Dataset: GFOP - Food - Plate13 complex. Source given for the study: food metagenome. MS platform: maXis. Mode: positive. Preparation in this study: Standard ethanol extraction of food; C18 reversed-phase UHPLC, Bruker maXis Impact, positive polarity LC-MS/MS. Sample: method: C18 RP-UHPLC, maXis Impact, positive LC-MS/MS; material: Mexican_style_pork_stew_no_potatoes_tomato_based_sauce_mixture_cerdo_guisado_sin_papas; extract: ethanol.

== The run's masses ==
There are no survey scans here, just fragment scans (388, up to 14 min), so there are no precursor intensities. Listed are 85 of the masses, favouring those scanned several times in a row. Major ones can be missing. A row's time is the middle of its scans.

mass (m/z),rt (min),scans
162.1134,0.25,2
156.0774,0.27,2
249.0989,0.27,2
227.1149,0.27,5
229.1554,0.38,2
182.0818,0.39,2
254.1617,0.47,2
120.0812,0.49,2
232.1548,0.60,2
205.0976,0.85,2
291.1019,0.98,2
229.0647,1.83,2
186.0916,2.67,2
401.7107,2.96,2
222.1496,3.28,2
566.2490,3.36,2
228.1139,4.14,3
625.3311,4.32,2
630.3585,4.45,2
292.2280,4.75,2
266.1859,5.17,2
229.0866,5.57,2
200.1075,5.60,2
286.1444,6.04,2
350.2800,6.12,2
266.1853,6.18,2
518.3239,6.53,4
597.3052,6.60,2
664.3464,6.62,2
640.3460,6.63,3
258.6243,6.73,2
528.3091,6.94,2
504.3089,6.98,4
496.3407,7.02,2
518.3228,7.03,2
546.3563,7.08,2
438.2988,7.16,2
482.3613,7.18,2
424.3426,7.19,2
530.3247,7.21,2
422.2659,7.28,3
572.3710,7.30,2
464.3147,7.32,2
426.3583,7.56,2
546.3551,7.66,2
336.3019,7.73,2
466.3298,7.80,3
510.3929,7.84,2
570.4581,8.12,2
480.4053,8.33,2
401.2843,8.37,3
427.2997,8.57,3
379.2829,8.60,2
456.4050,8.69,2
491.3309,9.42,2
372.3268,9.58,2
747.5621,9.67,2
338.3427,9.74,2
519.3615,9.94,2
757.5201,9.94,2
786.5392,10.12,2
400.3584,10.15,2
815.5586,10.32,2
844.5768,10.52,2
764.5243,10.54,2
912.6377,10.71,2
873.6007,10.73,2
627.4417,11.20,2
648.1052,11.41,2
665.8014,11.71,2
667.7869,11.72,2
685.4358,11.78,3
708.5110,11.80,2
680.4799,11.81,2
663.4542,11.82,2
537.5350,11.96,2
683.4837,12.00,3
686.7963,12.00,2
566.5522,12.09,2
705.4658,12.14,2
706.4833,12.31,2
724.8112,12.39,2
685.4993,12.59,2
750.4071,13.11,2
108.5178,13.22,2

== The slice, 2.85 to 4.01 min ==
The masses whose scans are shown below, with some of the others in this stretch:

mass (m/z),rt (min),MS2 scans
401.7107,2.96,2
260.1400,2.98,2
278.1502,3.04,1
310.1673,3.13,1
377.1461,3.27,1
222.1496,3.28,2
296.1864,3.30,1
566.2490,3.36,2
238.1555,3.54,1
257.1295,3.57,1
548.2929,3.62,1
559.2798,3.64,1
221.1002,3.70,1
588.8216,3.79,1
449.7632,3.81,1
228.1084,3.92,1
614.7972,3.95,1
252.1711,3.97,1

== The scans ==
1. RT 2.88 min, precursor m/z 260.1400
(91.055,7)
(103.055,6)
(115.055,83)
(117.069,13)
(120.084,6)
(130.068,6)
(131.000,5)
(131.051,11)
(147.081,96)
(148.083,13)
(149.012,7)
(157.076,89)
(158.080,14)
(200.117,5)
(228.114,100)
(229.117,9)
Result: Likely formula C14H17N3O2 ([M+H]+, ion C14H18N3O2+).
Peaks:
- 228.114 = C13H14N3O+
- 157.076 = C10H9N2+
- 147.081 = C10H11O+
- 115.055 = C9H7+
- 103.055 = C8H7+
- 91.055 = C7H7+

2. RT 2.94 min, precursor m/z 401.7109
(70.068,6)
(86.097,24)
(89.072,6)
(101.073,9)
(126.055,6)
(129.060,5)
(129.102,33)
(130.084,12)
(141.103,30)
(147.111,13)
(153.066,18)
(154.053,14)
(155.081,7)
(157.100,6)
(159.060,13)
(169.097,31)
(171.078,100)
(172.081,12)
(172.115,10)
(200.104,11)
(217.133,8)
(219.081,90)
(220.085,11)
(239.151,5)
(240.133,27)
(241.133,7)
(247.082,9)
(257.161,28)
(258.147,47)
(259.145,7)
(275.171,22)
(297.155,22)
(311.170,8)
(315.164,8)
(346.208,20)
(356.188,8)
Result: Small ions: 126.055 C6H8NO2+, 86.097 C5H12N+. Possible markers: 86.097 (leucine or isoleucine immonium). No confident formula. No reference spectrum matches.

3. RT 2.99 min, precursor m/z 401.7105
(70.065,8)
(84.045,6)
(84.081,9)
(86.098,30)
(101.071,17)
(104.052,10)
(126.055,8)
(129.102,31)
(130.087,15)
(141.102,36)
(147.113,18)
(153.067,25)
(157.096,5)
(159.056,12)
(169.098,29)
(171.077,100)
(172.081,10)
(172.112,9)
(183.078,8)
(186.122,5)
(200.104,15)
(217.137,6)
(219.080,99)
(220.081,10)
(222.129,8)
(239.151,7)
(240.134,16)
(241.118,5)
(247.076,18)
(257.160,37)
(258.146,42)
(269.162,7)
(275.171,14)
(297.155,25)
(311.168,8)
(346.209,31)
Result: Small ions: 172.112 C12H14N+, 171.077 C7H11N2O3+, 169.098 C8H13N2O2+, 147.113 C6H15N2O2+, 130.087 C6H12NO2+, 126.055 C6H8NO2+, 101.071 C4H9N2O+, 84.081 C5H10N+, 84.045 C4H6NO+. No confident formula. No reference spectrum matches.

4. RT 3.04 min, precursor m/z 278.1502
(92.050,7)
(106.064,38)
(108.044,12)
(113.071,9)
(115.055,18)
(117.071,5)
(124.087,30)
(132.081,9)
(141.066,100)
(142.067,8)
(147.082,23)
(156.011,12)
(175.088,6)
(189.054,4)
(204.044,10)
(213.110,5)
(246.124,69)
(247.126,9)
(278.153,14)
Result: Composition C14H20N3O3+; not identified further. This ion alone may not settle the call.
Peaks:
- 278.153 = C14H20N3O3+ precursor
- 246.124 = C13H16N3O2+
- 175.088 = C10H11N2O+
- 147.082 = C10H11O+
- 141.066 = C6H9N2O2+
- 132.081 = C9H10N+
- 124.087 = C6H10N3+
- 117.071 = C9H9+
- 115.055 = C9H7+
- 113.071 = C5H9N2O+
- 92.050 = C6H6N+

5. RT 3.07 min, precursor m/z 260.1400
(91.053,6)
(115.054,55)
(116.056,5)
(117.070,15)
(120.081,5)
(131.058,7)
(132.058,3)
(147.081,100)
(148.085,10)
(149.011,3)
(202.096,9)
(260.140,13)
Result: Likely formula C14H17N3O2 ([M+H]+, ion C14H18N3O2+).
Peaks:
- 260.140 = C14H18N3O2+ precursor
- 147.081 = C10H11O+
- 120.081 = C8H10N+
- 117.070 = C9H9+
- 115.054 = C9H7+

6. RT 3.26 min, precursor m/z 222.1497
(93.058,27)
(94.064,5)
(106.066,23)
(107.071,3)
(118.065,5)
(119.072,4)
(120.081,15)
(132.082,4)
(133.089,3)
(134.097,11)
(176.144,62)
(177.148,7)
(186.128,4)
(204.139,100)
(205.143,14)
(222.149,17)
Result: Composition C13H20NO2+; not identified further.
Peaks:
- 222.149 = C13H20NO2+ precursor
- 204.139 = C13H18NO+
- 176.144 = C12H18N+
- 134.097 = C9H12N+
- 120.081 = C8H10N+
- 118.065 = C8H8N+
- 106.066 = C7H8N+
- 93.058 = C6H7N+•

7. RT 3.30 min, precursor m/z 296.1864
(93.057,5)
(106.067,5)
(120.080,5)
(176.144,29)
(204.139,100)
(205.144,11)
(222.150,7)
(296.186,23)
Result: Best formula C16H25NO4 as [M+H]+; not identified further.
Peaks:
- 296.186 = C16H26NO4+ precursor
- 222.150 = C13H20NO2+
- 204.139 = C13H18NO+
- 176.144 = C12H18N+
- 120.080 = C8H10N+

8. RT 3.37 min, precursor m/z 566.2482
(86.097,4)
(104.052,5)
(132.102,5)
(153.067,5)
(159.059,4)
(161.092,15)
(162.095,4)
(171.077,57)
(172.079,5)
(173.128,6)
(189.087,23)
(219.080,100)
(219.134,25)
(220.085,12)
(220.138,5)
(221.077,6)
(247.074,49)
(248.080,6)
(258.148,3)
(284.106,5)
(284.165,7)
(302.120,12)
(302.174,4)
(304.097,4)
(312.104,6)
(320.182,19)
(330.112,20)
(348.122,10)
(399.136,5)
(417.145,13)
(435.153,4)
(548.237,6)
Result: Likely formula C22H39N5O10S ([M+H]+, ion C22H40N5O10S+).
Peaks:
- 417.145 = C16H25N4O7S+
- 348.122 = C13H22N3O6S+
- 330.112 = C13H20N3O5S+
- 320.182 = C13H26N3O6+
- 221.077 = C7H13N2O6+
- 189.087 = C7H13N2O4+
- 171.077 = C7H11N2O3+
- 161.092 = C6H13N2O3+
- 159.059 = C6H11N2OS+
- 153.067 = C7H9N2O2+
- 132.102 = C6H14NO2+
- 104.052 = C4H10NS+

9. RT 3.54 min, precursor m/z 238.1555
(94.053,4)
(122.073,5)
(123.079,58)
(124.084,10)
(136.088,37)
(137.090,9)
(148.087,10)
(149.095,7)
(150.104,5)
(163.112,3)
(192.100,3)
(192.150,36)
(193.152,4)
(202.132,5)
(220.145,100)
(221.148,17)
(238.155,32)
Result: Likely formula C12H19N3O2 ([M+H]+, ion C12H20N3O2+).
Peaks:
- 238.155 = C12H20N3O2+ precursor
- 220.145 = C12H18N3O+
- 192.150 = C11H18N3+
- 150.104 = C8H12N3+
- 148.087 = C8H10N3+
- 136.088 = C7H10N3+
- 123.079 = C6H9N3+•
- 122.073 = C6H8N3+

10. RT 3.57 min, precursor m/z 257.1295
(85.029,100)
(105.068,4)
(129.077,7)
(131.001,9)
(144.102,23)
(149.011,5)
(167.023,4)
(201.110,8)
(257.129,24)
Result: Ion formula probably C15H17N2O2+.
Peaks:
- 257.129 = C15H17N2O2+ precursor
- 85.029 = C4H5O2+

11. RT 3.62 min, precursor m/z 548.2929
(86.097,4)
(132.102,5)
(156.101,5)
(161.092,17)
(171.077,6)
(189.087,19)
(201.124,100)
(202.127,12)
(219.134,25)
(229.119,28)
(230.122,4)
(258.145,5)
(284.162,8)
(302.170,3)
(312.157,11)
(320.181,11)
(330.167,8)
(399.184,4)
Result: Likely formula C23H41N5O10 ([M+H]+, ion C23H42N5O10+).
Peaks:
- 330.167 = C14H24N3O6+
- 312.157 = C14H22N3O5+
- 284.162 = C13H22N3O4+
- 258.145 = C11H20N3O4+
- 229.119 = C10H17N2O4+
- 219.134 = C9H19N2O4+
- 201.124 = C9H17N2O3+
- 171.077 = C7H11N2O3+
- 161.092 = C6H13N2O3+
- 132.102 = C6H14NO2+
- 86.097 = C5H12N+

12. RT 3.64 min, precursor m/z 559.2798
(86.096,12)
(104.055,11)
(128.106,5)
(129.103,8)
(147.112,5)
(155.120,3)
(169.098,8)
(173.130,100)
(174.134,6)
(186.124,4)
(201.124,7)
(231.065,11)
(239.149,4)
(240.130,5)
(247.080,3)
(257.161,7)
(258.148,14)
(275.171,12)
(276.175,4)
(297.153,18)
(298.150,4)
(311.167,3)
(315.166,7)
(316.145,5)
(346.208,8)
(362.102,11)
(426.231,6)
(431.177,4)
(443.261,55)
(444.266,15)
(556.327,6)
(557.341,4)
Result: Small ions: 129.103 C6H13N2O+, 86.096 C5H12N+. No confident formula. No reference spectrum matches.

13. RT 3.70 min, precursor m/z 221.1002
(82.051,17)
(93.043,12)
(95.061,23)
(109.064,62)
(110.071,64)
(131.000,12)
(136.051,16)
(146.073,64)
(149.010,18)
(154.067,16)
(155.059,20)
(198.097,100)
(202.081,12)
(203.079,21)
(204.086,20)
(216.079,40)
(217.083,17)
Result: Small ions: 110.071 C5H8N3+, 95.061 C5H7N2+. Possible markers: 110.071 (histidine immonium). No confident formula. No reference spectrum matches.

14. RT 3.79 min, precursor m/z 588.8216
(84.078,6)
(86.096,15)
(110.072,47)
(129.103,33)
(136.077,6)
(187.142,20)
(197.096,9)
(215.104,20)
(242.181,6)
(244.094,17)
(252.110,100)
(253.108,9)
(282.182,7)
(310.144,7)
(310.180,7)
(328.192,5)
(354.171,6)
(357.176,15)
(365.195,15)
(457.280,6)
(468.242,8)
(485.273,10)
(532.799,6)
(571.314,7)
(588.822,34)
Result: Small ions: 129.103 C6H13N2O+, 86.096 C5H12N+. No confident formula. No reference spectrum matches.

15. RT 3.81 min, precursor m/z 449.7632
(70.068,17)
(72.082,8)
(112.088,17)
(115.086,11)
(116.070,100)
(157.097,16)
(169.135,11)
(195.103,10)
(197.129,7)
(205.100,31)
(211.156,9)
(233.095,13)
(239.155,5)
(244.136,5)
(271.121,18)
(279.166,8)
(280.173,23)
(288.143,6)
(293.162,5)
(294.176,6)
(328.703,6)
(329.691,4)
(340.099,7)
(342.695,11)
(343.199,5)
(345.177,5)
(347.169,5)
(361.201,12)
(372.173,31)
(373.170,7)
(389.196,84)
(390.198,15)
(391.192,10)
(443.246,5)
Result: Small ions: 169.135 C9H17N2O+, 116.070 C5H10NO2+, 72.082 C4H10N+. No confident formula. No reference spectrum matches.

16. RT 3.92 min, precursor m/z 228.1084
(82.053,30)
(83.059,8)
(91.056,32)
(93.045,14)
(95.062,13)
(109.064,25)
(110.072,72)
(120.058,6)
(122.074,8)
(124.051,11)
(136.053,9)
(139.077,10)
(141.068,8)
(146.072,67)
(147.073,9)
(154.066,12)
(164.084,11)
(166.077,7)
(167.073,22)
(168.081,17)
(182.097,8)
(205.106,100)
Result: Small ions: 93.045 C5H5N2+. No confident formula. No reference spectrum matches.

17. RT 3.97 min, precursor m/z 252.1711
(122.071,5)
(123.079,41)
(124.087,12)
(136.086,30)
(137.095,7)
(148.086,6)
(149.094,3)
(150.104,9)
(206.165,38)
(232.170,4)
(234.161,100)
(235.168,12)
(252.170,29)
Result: Likely formula C13H21N3O2 ([M+H]+, ion C13H22N3O2+).
Peaks:
- 252.170 = C13H22N3O2+ precursor
- 235.168 = C13H21N3O+•
- 234.161 = C13H20N3O+
- 206.165 = C12H20N3+
- 150.104 = C8H12N3+
- 124.087 = C6H10N3+
- 123.079 = C6H9N3+•
- 122.071 = C6H8N3+

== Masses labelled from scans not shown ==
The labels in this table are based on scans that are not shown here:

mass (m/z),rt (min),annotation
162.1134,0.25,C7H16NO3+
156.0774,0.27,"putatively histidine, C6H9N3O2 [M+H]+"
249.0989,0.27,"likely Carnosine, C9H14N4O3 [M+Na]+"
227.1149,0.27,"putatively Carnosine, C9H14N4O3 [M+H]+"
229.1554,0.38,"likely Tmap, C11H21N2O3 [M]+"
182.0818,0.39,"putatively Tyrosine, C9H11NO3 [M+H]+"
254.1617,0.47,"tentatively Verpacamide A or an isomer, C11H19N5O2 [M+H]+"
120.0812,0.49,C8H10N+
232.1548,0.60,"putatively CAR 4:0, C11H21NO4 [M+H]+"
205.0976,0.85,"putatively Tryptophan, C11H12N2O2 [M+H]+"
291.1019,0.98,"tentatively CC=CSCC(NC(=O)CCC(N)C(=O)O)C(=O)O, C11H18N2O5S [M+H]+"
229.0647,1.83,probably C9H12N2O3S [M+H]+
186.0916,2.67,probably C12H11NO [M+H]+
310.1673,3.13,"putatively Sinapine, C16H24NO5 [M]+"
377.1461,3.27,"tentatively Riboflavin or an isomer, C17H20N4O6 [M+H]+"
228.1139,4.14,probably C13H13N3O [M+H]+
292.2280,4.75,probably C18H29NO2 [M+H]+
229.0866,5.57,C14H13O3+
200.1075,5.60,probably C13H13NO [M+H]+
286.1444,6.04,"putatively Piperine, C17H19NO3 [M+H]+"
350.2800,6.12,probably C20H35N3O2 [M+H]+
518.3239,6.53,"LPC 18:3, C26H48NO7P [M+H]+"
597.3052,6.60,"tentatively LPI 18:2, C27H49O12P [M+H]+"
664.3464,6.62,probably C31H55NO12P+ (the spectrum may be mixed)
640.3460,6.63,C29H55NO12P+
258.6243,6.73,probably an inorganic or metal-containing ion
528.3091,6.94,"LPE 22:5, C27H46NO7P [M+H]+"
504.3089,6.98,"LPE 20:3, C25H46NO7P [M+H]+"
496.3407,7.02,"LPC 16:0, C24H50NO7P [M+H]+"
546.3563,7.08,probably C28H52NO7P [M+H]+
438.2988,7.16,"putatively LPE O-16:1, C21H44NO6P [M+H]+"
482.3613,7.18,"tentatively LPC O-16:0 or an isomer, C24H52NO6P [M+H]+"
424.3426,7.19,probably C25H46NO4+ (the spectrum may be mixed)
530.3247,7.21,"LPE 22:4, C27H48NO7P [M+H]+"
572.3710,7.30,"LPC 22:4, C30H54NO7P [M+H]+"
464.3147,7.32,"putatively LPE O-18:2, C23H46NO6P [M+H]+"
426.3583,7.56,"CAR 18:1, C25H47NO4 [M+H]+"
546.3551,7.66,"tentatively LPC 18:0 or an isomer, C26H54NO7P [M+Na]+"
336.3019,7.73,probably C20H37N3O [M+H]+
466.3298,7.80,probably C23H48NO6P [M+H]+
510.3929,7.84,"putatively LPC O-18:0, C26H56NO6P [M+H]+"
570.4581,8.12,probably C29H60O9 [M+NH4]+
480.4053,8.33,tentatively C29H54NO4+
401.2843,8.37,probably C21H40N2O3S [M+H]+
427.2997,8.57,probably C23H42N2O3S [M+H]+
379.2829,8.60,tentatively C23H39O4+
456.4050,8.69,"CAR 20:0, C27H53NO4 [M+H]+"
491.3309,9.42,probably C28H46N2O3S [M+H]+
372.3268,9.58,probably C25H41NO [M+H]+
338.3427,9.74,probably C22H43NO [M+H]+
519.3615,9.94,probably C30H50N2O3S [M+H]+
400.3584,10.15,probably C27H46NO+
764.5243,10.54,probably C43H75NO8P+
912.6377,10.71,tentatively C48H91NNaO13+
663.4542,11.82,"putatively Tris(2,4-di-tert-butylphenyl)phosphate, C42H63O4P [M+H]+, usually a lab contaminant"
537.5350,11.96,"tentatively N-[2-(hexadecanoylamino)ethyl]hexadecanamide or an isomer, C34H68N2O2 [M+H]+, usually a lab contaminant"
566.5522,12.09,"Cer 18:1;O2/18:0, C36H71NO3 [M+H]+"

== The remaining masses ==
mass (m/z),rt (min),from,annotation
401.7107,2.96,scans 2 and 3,no label
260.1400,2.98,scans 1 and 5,probably C14H17N3O2 [M+H]+
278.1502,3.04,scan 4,probably C14H20N3O3+
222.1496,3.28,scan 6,C13H20NO2+
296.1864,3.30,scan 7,probably C16H25NO4 [M+H]+
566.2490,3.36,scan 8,probably C22H39N5O10S [M+H]+
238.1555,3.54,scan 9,probably C12H19N3O2 [M+H]+
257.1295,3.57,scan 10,tentatively C15H17N2O2+
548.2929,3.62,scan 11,probably C23H41N5O10 [M+H]+
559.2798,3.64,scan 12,no label
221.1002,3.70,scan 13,no label
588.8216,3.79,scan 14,no label
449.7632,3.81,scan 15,no label
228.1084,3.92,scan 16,no label
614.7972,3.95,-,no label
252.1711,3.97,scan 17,probably C13H21N3O2 [M+H]+
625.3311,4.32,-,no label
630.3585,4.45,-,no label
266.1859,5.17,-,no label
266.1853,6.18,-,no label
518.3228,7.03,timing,probably [M+Na]+ of the molecule that gives 496.3407 (LPC 16:0)
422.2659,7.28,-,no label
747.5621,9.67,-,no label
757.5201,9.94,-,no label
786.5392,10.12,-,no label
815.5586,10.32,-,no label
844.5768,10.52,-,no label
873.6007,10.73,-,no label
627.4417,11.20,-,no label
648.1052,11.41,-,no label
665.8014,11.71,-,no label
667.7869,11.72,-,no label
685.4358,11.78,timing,"probably [M+Na]+ of the molecule that gives 663.4542 (putatively Tris(2,4-di-tert-butylphenyl)phosphate), usually a lab contaminant"
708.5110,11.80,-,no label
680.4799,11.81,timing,"probably [M+NH4]+ of the molecule that gives 663.4542 (putatively Tris(2,4-di-tert-butylphenyl)phosphate), usually a lab contaminant"
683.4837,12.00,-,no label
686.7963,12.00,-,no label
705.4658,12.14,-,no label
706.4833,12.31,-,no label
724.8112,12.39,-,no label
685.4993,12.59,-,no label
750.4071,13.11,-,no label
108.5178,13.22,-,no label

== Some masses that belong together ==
- At 7.02 min, 2 masses probably come from one molecule, LPC 16:0 (C24H50NO7P): 496.3407 [M+H]+ and 518.3228 [M+Na]+.
- At 11.82 min, 3 masses probably come from one molecule, putatively Tris(2,4-di-tert-butylphenyl)phosphate (C42H63O4P), usually a lab contaminant: 663.4542 [M+H]+, 685.4358 [M+Na]+ and 680.4799 [M+NH4]+.